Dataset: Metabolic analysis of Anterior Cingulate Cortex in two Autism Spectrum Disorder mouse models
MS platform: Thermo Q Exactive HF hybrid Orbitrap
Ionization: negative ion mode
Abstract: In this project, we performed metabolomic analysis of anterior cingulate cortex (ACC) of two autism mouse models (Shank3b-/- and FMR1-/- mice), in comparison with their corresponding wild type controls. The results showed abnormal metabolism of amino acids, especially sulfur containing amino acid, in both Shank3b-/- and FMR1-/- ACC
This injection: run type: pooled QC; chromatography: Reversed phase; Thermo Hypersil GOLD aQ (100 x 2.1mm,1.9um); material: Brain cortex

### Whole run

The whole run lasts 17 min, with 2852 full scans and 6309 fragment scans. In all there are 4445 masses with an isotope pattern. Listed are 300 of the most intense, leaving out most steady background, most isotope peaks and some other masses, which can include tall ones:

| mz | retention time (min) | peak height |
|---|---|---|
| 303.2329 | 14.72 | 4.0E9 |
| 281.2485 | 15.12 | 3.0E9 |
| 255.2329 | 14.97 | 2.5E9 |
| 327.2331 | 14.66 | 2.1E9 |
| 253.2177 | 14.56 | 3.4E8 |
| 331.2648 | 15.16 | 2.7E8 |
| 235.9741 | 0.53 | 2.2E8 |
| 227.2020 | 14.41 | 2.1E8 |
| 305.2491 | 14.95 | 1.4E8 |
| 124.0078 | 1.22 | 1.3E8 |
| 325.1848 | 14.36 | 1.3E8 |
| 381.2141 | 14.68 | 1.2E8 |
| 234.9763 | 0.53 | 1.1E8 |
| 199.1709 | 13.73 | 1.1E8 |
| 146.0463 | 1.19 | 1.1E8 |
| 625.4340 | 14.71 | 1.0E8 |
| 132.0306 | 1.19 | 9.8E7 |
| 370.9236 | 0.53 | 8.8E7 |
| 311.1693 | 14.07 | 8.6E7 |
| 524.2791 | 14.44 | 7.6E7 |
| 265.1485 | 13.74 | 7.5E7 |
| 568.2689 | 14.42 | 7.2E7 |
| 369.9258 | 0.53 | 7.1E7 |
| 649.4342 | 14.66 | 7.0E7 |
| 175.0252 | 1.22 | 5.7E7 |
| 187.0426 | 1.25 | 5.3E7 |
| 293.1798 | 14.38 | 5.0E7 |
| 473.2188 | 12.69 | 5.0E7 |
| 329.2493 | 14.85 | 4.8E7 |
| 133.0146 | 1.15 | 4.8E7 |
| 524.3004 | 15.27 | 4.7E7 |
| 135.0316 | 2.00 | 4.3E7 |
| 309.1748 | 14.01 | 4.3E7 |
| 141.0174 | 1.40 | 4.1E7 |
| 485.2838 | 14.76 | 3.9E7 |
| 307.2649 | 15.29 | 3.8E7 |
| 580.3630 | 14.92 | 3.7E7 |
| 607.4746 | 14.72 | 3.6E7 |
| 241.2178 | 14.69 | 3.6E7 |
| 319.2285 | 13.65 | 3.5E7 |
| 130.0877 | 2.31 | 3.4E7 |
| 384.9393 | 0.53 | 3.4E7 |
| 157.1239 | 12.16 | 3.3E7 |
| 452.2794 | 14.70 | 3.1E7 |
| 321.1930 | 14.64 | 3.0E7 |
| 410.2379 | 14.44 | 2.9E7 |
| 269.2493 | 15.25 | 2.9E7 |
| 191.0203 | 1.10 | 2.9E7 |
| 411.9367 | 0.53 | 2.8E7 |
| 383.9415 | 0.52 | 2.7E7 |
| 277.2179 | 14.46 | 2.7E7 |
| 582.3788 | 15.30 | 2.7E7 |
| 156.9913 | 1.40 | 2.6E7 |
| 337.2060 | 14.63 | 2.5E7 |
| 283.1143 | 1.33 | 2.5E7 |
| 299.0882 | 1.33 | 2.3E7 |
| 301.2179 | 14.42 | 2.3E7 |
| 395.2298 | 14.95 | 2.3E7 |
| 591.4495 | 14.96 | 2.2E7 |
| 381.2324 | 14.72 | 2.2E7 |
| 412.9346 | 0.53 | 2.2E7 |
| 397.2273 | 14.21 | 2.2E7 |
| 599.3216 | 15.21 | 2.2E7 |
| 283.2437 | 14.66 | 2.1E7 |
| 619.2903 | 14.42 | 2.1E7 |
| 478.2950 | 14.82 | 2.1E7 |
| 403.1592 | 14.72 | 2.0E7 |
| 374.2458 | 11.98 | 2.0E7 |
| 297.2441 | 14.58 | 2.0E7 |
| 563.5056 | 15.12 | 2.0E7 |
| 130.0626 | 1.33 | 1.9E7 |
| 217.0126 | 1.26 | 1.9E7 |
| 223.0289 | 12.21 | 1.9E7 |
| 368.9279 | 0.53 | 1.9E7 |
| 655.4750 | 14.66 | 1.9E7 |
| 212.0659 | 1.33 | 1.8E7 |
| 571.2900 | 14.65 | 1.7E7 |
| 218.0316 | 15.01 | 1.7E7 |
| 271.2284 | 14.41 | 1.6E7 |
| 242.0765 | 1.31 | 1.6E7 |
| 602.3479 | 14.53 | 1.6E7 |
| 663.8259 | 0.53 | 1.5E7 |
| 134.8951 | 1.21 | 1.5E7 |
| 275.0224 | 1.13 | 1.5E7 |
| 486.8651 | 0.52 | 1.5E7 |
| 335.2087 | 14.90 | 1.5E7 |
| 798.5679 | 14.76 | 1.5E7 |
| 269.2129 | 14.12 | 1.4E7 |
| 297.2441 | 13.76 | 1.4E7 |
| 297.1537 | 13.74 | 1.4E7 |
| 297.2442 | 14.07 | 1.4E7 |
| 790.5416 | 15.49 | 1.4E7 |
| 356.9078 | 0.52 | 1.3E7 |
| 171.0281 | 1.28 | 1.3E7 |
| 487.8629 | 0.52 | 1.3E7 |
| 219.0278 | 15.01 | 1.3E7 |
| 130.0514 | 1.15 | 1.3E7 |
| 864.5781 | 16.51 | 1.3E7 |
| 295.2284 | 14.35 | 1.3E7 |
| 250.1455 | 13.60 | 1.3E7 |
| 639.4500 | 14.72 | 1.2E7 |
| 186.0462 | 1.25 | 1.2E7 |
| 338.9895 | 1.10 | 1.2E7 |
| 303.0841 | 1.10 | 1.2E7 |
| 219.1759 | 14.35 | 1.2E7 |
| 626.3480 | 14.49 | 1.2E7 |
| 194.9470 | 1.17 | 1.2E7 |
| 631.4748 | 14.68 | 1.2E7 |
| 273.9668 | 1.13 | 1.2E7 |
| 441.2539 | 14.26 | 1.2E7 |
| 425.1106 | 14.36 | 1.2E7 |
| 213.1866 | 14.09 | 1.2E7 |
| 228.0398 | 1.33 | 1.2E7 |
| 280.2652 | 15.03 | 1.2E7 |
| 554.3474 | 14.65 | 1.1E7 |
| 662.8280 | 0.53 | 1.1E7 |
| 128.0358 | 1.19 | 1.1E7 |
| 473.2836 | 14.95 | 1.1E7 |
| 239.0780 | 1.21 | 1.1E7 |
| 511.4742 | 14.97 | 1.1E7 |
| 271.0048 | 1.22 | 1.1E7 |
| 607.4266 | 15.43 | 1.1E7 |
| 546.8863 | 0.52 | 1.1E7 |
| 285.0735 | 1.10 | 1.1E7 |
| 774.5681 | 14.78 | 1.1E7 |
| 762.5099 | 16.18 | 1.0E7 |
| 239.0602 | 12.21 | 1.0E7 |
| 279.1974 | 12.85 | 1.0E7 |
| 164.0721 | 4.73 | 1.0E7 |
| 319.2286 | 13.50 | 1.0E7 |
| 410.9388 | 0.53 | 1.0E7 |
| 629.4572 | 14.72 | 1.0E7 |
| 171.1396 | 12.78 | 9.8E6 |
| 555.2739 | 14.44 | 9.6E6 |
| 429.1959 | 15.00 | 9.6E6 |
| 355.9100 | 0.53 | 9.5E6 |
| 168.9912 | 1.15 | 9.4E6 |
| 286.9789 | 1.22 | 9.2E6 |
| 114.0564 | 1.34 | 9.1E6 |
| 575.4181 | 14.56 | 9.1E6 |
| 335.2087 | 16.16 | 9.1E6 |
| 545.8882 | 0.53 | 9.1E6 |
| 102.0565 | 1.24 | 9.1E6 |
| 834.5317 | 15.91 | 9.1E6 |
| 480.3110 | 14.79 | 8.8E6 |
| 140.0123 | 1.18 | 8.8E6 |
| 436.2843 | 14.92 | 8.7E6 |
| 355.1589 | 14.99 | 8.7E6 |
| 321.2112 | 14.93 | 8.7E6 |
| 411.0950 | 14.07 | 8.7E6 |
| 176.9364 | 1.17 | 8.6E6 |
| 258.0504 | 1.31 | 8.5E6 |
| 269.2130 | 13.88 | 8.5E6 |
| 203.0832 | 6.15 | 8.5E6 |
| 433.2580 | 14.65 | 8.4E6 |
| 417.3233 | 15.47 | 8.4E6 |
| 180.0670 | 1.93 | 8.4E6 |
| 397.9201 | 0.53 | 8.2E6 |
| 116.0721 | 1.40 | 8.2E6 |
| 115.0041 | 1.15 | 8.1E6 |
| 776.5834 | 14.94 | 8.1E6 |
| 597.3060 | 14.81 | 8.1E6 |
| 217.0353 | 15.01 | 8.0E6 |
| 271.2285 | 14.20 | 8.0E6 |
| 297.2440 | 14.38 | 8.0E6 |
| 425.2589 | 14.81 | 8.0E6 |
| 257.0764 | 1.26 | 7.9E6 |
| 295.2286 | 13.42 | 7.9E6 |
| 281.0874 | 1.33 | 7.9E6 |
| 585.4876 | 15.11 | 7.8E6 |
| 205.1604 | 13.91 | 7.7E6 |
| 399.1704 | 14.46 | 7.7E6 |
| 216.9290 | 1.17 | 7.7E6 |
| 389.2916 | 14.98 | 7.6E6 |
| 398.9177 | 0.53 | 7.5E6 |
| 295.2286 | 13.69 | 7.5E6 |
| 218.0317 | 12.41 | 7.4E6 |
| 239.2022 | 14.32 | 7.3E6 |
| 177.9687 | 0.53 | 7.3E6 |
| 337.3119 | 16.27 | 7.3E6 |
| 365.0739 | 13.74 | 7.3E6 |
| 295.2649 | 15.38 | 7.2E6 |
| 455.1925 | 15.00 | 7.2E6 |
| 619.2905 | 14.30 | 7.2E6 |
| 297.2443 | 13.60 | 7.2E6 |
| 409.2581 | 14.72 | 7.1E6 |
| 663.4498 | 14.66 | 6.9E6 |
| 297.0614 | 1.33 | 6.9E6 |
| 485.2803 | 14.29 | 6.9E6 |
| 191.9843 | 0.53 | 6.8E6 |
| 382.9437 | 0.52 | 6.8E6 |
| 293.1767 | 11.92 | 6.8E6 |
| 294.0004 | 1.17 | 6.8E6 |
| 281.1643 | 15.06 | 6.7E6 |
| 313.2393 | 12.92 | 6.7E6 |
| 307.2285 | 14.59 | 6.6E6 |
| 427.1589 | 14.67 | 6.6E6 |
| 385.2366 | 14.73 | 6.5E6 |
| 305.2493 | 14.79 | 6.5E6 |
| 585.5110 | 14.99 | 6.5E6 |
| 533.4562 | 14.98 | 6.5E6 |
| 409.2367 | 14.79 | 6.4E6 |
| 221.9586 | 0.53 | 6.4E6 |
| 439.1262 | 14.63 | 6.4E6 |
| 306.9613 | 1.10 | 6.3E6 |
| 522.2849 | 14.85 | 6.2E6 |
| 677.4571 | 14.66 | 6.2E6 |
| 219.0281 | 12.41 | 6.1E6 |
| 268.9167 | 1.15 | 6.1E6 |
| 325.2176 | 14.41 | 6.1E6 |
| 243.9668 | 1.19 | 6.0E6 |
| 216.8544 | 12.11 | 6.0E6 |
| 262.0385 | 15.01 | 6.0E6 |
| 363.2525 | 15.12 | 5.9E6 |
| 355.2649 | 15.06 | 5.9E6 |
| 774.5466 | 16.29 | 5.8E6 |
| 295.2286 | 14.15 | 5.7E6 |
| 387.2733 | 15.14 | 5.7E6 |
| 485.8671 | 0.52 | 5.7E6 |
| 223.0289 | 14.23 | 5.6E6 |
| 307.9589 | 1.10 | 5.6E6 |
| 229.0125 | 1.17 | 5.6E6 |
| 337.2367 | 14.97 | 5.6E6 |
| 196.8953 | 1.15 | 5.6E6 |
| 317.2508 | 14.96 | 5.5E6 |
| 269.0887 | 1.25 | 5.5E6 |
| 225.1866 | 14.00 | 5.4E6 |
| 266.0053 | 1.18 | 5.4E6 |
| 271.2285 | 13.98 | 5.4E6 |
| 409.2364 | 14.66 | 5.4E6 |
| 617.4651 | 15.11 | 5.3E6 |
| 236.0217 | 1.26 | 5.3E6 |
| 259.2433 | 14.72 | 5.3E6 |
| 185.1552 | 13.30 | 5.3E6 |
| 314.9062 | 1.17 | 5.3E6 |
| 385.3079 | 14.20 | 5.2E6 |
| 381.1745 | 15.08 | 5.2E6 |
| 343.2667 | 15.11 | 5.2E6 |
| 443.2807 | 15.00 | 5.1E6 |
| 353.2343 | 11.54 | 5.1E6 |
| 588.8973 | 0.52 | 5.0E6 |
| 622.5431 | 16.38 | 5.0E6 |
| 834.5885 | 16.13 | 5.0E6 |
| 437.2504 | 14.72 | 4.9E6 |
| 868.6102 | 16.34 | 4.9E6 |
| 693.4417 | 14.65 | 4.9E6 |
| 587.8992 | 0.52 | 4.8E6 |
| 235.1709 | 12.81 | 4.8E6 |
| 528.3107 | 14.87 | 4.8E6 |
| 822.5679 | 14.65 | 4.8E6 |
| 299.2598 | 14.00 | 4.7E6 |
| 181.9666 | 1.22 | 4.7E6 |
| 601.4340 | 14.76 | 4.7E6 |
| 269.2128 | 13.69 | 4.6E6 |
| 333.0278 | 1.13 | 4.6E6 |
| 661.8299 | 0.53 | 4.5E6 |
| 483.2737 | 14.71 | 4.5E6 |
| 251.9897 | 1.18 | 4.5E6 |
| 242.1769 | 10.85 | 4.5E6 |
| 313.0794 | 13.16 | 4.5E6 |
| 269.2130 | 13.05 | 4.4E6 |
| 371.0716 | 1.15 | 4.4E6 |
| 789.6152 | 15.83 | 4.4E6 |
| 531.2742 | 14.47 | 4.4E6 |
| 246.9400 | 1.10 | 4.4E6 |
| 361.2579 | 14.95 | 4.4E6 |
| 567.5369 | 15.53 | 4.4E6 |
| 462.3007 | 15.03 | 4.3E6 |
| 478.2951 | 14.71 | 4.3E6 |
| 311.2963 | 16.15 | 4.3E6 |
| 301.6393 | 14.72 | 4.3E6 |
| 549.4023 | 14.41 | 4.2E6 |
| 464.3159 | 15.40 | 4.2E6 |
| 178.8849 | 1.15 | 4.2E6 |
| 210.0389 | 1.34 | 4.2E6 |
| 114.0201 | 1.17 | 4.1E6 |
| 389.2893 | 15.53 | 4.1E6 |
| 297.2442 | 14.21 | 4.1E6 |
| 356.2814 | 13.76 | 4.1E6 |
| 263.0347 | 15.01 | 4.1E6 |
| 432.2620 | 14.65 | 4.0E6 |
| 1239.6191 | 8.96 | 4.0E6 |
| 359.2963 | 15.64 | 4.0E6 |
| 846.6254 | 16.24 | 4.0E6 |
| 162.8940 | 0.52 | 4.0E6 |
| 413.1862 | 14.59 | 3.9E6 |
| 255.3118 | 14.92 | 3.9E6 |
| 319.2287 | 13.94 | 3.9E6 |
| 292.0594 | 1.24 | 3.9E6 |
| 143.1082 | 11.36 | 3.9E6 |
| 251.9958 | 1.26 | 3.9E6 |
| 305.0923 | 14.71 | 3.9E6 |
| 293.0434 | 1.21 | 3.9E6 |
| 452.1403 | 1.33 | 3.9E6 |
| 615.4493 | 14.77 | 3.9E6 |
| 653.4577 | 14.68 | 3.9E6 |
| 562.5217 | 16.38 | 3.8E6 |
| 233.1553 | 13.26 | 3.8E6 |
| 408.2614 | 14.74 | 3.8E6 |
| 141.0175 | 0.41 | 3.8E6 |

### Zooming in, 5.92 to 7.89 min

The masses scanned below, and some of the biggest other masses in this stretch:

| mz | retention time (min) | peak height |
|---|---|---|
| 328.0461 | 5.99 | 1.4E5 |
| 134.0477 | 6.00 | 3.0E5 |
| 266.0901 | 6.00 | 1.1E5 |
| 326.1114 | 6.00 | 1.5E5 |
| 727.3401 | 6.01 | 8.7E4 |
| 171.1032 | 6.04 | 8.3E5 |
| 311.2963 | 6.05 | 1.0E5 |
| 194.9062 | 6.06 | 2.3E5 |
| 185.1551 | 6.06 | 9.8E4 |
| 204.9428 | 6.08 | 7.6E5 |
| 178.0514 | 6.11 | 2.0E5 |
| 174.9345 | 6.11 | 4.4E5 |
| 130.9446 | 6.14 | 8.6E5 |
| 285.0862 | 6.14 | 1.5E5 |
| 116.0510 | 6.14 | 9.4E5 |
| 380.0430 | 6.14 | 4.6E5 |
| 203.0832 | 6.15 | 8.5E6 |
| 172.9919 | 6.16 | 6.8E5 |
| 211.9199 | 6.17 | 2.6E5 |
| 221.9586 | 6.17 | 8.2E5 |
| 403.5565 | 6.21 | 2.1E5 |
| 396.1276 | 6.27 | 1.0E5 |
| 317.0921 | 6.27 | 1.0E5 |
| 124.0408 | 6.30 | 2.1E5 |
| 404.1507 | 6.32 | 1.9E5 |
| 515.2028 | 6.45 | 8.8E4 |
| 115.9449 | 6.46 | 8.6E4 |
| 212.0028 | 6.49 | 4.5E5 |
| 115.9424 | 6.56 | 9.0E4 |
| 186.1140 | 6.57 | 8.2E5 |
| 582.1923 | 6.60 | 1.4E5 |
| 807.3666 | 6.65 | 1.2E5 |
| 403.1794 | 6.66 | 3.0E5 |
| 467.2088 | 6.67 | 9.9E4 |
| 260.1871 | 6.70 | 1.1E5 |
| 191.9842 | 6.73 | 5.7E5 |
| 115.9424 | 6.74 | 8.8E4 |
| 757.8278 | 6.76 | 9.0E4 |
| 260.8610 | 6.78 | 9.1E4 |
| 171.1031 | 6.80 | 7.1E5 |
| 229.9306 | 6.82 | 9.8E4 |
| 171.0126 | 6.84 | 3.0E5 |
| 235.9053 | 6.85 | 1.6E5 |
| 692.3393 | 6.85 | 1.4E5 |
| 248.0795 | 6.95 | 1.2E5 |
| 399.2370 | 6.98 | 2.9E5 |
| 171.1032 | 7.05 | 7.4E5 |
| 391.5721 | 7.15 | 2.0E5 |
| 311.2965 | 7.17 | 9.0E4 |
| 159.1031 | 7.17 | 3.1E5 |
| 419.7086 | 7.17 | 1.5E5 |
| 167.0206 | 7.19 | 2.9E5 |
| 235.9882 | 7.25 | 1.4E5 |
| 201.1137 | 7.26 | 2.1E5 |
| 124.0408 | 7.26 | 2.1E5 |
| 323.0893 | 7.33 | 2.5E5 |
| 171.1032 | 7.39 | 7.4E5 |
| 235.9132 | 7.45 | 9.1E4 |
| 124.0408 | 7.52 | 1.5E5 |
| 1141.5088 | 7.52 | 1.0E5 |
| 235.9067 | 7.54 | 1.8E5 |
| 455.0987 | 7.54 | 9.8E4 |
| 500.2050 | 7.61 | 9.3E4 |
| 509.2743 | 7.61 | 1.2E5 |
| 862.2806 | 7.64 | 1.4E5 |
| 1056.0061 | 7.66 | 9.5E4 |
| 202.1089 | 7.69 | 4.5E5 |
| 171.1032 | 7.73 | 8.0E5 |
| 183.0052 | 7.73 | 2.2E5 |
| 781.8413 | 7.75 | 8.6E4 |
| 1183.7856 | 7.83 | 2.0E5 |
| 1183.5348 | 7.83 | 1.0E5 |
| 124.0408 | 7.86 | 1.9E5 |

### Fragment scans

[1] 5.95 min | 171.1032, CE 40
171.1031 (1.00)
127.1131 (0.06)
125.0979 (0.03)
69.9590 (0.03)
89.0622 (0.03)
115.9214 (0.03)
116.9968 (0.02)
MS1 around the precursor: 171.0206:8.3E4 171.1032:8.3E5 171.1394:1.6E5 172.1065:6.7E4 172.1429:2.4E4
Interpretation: The ion is C9H15O3-.

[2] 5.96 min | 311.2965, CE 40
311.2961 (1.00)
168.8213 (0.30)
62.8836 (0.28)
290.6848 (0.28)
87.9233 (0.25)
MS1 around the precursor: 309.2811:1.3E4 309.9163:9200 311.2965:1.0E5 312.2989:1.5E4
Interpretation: The ion is C20H39O2-. Much of the strong signal is not assigned to this ion.

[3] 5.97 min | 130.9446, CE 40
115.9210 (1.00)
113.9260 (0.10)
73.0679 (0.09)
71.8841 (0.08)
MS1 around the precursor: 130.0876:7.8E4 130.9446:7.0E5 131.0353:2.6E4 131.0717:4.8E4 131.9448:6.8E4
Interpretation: Likely inorganic or metal-containing ion. This scan alone may not settle the call. Estimated probability 0.78.

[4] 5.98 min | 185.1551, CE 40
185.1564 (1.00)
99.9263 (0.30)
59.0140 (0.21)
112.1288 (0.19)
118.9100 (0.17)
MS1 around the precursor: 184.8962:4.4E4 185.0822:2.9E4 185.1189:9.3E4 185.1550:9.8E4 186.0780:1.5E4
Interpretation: Likely formula C11H22O2 ([M-H]-, ion C11H21O2-). The spectrum may be mixed.

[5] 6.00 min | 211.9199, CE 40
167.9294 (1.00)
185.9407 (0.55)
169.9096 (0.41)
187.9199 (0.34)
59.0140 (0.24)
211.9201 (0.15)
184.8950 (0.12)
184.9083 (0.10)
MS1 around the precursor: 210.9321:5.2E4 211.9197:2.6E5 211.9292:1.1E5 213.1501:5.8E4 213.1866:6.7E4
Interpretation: Likely inorganic or metal-containing ion. Estimated probability 0.80.

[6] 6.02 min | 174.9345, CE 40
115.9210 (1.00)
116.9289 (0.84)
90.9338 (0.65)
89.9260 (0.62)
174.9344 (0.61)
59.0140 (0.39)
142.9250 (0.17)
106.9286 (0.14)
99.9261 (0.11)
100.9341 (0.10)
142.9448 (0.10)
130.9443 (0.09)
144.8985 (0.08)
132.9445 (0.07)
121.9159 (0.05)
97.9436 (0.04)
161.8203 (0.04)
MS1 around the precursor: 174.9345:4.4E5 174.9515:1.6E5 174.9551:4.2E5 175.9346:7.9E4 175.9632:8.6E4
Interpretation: Likely inorganic or metal-containing ion. Estimated probability 0.80. The spectrum may be mixed.

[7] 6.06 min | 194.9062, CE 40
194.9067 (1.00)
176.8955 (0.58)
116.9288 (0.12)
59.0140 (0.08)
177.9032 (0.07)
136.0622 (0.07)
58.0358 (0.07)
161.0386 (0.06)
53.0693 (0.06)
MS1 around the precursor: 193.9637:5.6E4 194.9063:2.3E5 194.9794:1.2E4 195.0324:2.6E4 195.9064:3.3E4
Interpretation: Likely inorganic or metal-containing ion. Estimated probability 0.80.

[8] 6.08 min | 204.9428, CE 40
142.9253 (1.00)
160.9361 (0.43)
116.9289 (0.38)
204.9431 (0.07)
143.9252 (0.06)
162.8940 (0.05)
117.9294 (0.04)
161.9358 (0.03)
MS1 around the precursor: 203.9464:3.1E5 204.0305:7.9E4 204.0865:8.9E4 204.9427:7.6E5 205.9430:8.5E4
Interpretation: Likely inorganic or metal-containing ion. Estimated probability 0.80.

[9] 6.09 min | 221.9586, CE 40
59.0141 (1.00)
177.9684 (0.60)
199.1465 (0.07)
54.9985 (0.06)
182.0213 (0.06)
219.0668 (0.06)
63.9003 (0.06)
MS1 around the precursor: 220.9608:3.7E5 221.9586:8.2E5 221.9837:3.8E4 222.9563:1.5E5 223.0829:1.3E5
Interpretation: Losses from the precursor: CO2 to 177.9684.

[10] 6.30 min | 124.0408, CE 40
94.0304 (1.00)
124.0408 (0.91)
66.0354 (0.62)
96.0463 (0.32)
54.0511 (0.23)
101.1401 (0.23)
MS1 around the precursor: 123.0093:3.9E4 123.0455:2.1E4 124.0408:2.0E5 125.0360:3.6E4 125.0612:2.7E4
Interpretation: Likely formula C6H7NO2 ([M-H]-, ion C6H6NO2-). Estimated probability 0.98. Likely class: Organooxygen compounds.
Annotated peaks:
m/z 66.0354 C4H4N- (C2H2O2 lost)
m/z 94.0304 C5H4NO- (CH2O lost)
m/z 96.0463 C5H6NO- (CO lost)
m/z 124.0408 precursor
Structure candidates for C6H7NO2 [M-H]-, most likely first:
5-(hydroxymethyl)-1H-pyrrole-2-carbaldehyde, O=Cc1ccc(CO)[nH]1: 24%
4-(hydroxymethyl)-1H-pyrrole-2-carbaldehyde, O=Cc1cc(CO)c[nH]1: 13%
3-(hydroxymethyl)-1H-pyrrole-2-carbaldehyde, O=Cc1[nH]ccc1CO: 9%
none of these: 54%

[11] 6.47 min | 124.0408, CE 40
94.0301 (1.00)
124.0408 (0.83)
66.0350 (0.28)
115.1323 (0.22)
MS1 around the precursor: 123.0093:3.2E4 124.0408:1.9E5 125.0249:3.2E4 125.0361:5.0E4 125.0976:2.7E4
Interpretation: Likely formula C6H7NO2 ([M-H]-, ion C6H6NO2-). Estimated probability 0.99. Likely class: Organooxygen compounds.
Annotated peaks:
m/z 66.0350 C4H4N- (C2H2O2 lost)
m/z 94.0301 C5H4NO- (CH2O lost)
m/z 124.0408 precursor
Structure candidates for C6H7NO2 [M-H]-, most likely first:
5-(hydroxymethyl)-1H-pyrrole-2-carbaldehyde, O=Cc1ccc(CO)[nH]1: 22%
4-(hydroxymethyl)-1H-pyrrole-2-carbaldehyde, O=Cc1cc(CO)c[nH]1: 15%
3-(hydroxymethyl)-1H-pyrrole-2-carbaldehyde, O=Cc1[nH]ccc1CO: 5%
4-(hydroxymethyl)-1H-pyrrole-3-carbaldehyde, O=Cc1c[nH]cc1CO: 3%
none of these: 55%

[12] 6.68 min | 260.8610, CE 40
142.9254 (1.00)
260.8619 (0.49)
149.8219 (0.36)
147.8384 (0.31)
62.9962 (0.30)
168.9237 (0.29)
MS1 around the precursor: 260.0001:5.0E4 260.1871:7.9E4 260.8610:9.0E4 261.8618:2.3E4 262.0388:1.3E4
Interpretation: Likely inorganic or metal-containing ion. Estimated probability 0.65. The spectrum may be mixed.

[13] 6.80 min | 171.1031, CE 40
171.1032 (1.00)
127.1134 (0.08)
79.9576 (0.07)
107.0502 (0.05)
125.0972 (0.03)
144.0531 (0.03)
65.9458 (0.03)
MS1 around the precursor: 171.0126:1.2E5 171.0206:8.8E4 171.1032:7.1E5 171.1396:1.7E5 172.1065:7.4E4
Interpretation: The ion is C9H15O3-. Estimated probability 0.92.
Annotated peaks:
m/z 107.0502 C7H7O-
m/z 125.0972 C8H13O- (CH2O2 lost)
m/z 127.1134 C8H15O- (CO2 lost)
m/z 171.1032 precursor

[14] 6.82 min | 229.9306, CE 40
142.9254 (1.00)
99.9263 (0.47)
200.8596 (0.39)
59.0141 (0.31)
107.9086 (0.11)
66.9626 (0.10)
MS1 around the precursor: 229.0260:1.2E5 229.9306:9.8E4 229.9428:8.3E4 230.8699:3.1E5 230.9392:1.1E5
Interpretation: Likely inorganic or metal-containing ion. Estimated probability 0.80. The spectrum may be mixed.

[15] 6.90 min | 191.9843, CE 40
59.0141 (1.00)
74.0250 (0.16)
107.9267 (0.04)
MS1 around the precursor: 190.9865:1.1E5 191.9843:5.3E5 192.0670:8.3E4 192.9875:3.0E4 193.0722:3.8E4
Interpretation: Not annotated.

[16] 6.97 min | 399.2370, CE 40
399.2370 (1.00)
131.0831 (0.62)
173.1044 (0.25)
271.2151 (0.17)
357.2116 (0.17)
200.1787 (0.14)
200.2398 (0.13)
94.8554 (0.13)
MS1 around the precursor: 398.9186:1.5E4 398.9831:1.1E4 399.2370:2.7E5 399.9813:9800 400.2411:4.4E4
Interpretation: Likely formula C17H32N6O5 ([M-H]-, ion C17H31N6O5-). Estimated probability 0.94.
Annotated peaks:
m/z 131.0831 C5H11N2O2-
m/z 173.1044 C6H13N4O2-
m/z 271.2151 C13H27N4O2-
m/z 399.2370 precursor

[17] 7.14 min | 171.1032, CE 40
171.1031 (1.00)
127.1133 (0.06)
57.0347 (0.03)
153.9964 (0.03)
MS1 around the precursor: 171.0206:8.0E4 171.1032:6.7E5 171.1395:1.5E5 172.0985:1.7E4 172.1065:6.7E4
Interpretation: The ion is C9H15O3-. Estimated probability 0.98.
Annotated peaks:
m/z 57.0347 C3H5O-
m/z 127.1133 C8H15O- (CO2 lost)
m/z 171.1031 precursor

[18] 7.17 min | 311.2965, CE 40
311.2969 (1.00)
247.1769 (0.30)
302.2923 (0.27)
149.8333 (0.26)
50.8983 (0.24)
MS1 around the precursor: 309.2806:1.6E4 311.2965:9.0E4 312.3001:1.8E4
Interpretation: The ion is C20H39O2-. Much of the strong signal is not assigned to this ion.

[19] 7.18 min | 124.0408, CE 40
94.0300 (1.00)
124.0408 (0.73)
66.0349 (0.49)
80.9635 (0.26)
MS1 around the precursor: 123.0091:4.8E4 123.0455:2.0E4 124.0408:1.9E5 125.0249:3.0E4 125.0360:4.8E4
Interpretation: Likely formula C6H7NO2 ([M-H]-, ion C6H6NO2-). Estimated probability 0.97.
Annotated peaks:
m/z 66.0349 C4H4N- (C2H2O2 lost)
m/z 94.0300 C5H4NO- (CH2O lost)
m/z 124.0408 precursor
Structure candidates for C6H7NO2 [M-H]-, most likely first:
5-(hydroxymethyl)-1H-pyrrole-2-carbaldehyde, O=Cc1ccc(CO)[nH]1: 24%
4-(hydroxymethyl)-1H-pyrrole-2-carbaldehyde, O=Cc1cc(CO)c[nH]1: 13%
3-(hydroxymethyl)-1H-pyrrole-2-carbaldehyde, O=Cc1[nH]ccc1CO: 9%
none of these: 54%

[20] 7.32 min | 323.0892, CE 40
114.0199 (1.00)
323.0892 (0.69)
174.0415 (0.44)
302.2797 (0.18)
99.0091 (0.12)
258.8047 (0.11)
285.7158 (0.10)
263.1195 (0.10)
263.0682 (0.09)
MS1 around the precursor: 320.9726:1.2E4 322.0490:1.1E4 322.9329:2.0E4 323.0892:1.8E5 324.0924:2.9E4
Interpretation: Level 4: C14H16N2O7 | [M-H]-.
Annotated peaks:
m/z 99.0091 C4H3O3-
m/z 114.0199 C4H4NO3-
m/z 174.0415 C6H8NO5-
m/z 263.0682 C12H11N2O5- (C2H4O2 lost)
m/z 323.0892 precursor

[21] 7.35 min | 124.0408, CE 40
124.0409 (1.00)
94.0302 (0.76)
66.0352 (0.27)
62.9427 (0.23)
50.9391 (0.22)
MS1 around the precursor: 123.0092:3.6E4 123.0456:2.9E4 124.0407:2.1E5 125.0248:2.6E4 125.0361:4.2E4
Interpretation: Likely formula C6H7NO2 ([M-H]-, ion C6H6NO2-). Estimated probability 0.91.
Annotated peaks:
m/z 66.0352 C4H4N- (C2H2O2 lost)
m/z 94.0302 C5H4NO- (CH2O lost)
m/z 124.0409 precursor
Structure candidates for C6H7NO2 [M-H]-, most likely first:
5-(hydroxymethyl)-1H-pyrrole-2-carbaldehyde, O=Cc1ccc(CO)[nH]1: 12%
3-Hydroxypyridine-2-methanol, OCc1ncccc1O: 5%
none of these: 83%

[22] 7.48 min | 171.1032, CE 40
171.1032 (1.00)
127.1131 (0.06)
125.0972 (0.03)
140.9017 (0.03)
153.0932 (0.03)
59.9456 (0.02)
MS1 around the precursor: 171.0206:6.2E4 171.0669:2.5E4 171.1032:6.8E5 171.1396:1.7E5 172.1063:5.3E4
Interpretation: The ion is C9H15O3-. Estimated probability 1.00.
Annotated peaks:
m/z 125.0972 C8H13O- (CH2O2 lost)
m/z 127.1131 C8H15O- (CO2 lost)
m/z 153.0932 C9H13O2- (H2O lost)
m/z 171.1032 precursor

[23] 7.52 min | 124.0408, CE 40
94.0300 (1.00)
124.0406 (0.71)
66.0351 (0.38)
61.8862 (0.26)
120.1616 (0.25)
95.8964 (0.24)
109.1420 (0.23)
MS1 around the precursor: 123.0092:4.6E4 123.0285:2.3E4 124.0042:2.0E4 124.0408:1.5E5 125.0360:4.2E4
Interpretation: Likely formula C6H7NO2 ([M-H]-, ion C6H6NO2-). Estimated probability 0.95.
Annotated peaks:
m/z 66.0351 C4H4N- (C2H2O2 lost)
m/z 94.0300 C5H4NO- (CH2O lost)
m/z 124.0406 precursor
Structure candidates for C6H7NO2 [M-H]-, most likely first:
5-(hydroxymethyl)-1H-pyrrole-2-carbaldehyde, O=Cc1ccc(CO)[nH]1: 17%
3-Hydroxypyridine-2-methanol, OCc1ncccc1O: 5%
none of these: 78%

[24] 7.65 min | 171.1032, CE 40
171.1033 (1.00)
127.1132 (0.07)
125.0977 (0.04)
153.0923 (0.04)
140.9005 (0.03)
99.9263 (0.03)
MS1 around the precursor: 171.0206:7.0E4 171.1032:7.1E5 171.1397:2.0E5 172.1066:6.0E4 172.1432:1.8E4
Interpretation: The ion is C9H15O3-. Estimated probability 1.00.
Annotated peaks:
m/z 125.0977 C8H13O- (CH2O2 lost)
m/z 127.1132 C8H15O- (CO2 lost)
m/z 153.0923 C9H13O2- (H2O lost)
m/z 171.1033 precursor

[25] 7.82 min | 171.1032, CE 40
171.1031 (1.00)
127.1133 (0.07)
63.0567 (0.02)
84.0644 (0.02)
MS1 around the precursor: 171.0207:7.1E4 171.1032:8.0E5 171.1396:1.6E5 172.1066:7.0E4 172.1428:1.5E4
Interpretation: The ion is C9H15O3-. Estimated probability 0.97.
Annotated peaks:
m/z 127.1133 C8H15O- (CO2 lost)
m/z 171.1031 precursor

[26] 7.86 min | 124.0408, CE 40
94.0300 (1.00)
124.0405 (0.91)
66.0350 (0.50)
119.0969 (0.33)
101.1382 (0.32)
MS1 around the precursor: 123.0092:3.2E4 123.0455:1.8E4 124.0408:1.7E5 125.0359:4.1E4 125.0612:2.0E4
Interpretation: Likely formula C6H7NO2 ([M-H]-, ion C6H6NO2-). Estimated probability 0.98.
Annotated peaks:
m/z 66.0350 C4H4N- (C2H2O2 lost)
m/z 94.0300 C5H4NO- (CH2O lost)
m/z 124.0405 precursor
Structure candidates for C6H7NO2 [M-H]-, most likely first:
5-(hydroxymethyl)-1H-pyrrole-2-carbaldehyde, O=Cc1ccc(CO)[nH]1: 17%
4-(hydroxymethyl)-1H-pyrrole-2-carbaldehyde, O=Cc1cc(CO)c[nH]1: 16%
3-(hydroxymethyl)-1H-pyrrole-2-carbaldehyde, O=Cc1[nH]ccc1CO: 5%
4-(hydroxymethyl)-1H-pyrrole-3-carbaldehyde, O=Cc1c[nH]cc1CO: 3%
none of these: 59%

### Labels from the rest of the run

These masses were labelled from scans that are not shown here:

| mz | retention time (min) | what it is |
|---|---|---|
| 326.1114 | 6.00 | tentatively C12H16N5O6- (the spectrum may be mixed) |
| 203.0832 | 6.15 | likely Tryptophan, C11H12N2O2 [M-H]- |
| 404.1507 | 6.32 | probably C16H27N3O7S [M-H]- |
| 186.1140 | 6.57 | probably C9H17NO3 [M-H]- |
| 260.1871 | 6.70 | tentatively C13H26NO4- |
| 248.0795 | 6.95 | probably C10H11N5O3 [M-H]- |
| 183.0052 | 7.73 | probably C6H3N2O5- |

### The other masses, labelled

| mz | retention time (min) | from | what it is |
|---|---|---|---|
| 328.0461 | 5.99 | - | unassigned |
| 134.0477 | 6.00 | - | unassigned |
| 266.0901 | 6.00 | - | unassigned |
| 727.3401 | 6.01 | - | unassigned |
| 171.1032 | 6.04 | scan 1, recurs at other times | probably C9H15O3- (perhaps background, or a peak's tail) |
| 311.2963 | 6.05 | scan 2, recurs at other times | probably C20H39O2- (the spectrum may be mixed) (perhaps background, or a peak's tail) |
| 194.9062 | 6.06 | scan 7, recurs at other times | probably an inorganic or metal-containing ion (perhaps background, or a peak's tail) |
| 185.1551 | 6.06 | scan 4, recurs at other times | probably C11H22O2 [M-H]- (the spectrum may be mixed) (perhaps background, or a peak's tail) |
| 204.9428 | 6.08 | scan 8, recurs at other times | probably an inorganic or metal-containing ion (perhaps background, or a peak's tail) |
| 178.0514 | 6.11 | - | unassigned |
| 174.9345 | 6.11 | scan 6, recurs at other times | probably an inorganic or metal-containing ion (perhaps background, or a peak's tail) |
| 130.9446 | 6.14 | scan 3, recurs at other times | probably an inorganic or metal-containing ion (perhaps background, or a peak's tail) |
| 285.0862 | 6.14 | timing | probably [M-H+CH3COONa]- of the molecule that gives 203.0832 (likely Tryptophan) |
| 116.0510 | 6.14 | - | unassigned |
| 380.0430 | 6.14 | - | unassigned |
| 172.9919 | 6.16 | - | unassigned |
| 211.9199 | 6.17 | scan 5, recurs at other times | probably an inorganic or metal-containing ion (perhaps background, or a peak's tail) |
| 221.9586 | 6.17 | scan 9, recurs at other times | unassigned (perhaps background, or a peak's tail) |
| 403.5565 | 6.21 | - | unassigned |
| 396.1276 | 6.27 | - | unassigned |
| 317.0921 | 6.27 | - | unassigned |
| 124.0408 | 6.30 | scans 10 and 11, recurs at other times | probably C6H7NO2 [M-H]- (perhaps background, or a peak's tail) |
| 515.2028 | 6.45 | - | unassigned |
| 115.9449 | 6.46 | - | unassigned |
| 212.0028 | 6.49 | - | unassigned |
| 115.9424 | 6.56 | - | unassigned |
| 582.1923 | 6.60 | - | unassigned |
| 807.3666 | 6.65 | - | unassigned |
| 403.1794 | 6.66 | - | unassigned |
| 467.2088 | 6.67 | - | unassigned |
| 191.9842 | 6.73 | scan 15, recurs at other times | unassigned (perhaps background, or a peak's tail) |
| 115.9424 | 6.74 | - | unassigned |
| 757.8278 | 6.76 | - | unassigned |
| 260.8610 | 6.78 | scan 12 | probably an inorganic or metal-containing ion |
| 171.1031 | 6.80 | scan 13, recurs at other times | C9H15O3- (perhaps background, or a peak's tail) |
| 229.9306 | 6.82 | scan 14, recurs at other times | probably an inorganic or metal-containing ion (perhaps background, or a peak's tail) |
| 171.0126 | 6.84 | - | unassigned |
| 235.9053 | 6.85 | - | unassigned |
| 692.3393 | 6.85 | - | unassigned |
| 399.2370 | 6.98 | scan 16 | probably C17H32N6O5 [M-H]- |
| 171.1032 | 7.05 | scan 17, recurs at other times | C9H15O3- (perhaps background, or a peak's tail) |
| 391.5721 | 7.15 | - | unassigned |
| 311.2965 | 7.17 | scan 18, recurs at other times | probably C20H39O2- (the spectrum may be mixed) (perhaps background, or a peak's tail) |
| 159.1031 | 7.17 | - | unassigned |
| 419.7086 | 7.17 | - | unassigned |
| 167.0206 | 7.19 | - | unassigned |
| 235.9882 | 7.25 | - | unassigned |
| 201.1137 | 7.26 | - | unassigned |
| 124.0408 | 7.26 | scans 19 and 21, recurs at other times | probably C6H7NO2 [M-H]- (perhaps background, or a peak's tail) |
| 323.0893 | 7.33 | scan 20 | probably C14H16N2O7 [M-H]- |
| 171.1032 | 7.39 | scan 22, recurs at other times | C9H15O3- (perhaps background, or a peak's tail) |
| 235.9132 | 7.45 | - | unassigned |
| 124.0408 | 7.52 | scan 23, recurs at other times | probably C6H7NO2 [M-H]- (perhaps background, or a peak's tail) |
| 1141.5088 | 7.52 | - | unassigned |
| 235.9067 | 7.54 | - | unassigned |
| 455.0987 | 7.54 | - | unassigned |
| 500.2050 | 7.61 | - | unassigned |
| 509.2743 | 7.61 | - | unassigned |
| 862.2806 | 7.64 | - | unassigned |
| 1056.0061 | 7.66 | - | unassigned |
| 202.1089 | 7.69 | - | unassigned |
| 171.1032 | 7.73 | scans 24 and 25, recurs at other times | C9H15O3- (perhaps background, or a peak's tail) |
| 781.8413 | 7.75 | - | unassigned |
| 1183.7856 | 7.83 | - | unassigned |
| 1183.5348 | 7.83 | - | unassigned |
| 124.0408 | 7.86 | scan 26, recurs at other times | probably C6H7NO2 [M-H]- (perhaps background, or a peak's tail) |

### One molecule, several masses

- At 6.15 min, 2 masses probably come from one molecule, likely Tryptophan (C11H12N2O2): 203.0832 [M-H]- and 285.0862 [M-H+CH3COONa]-.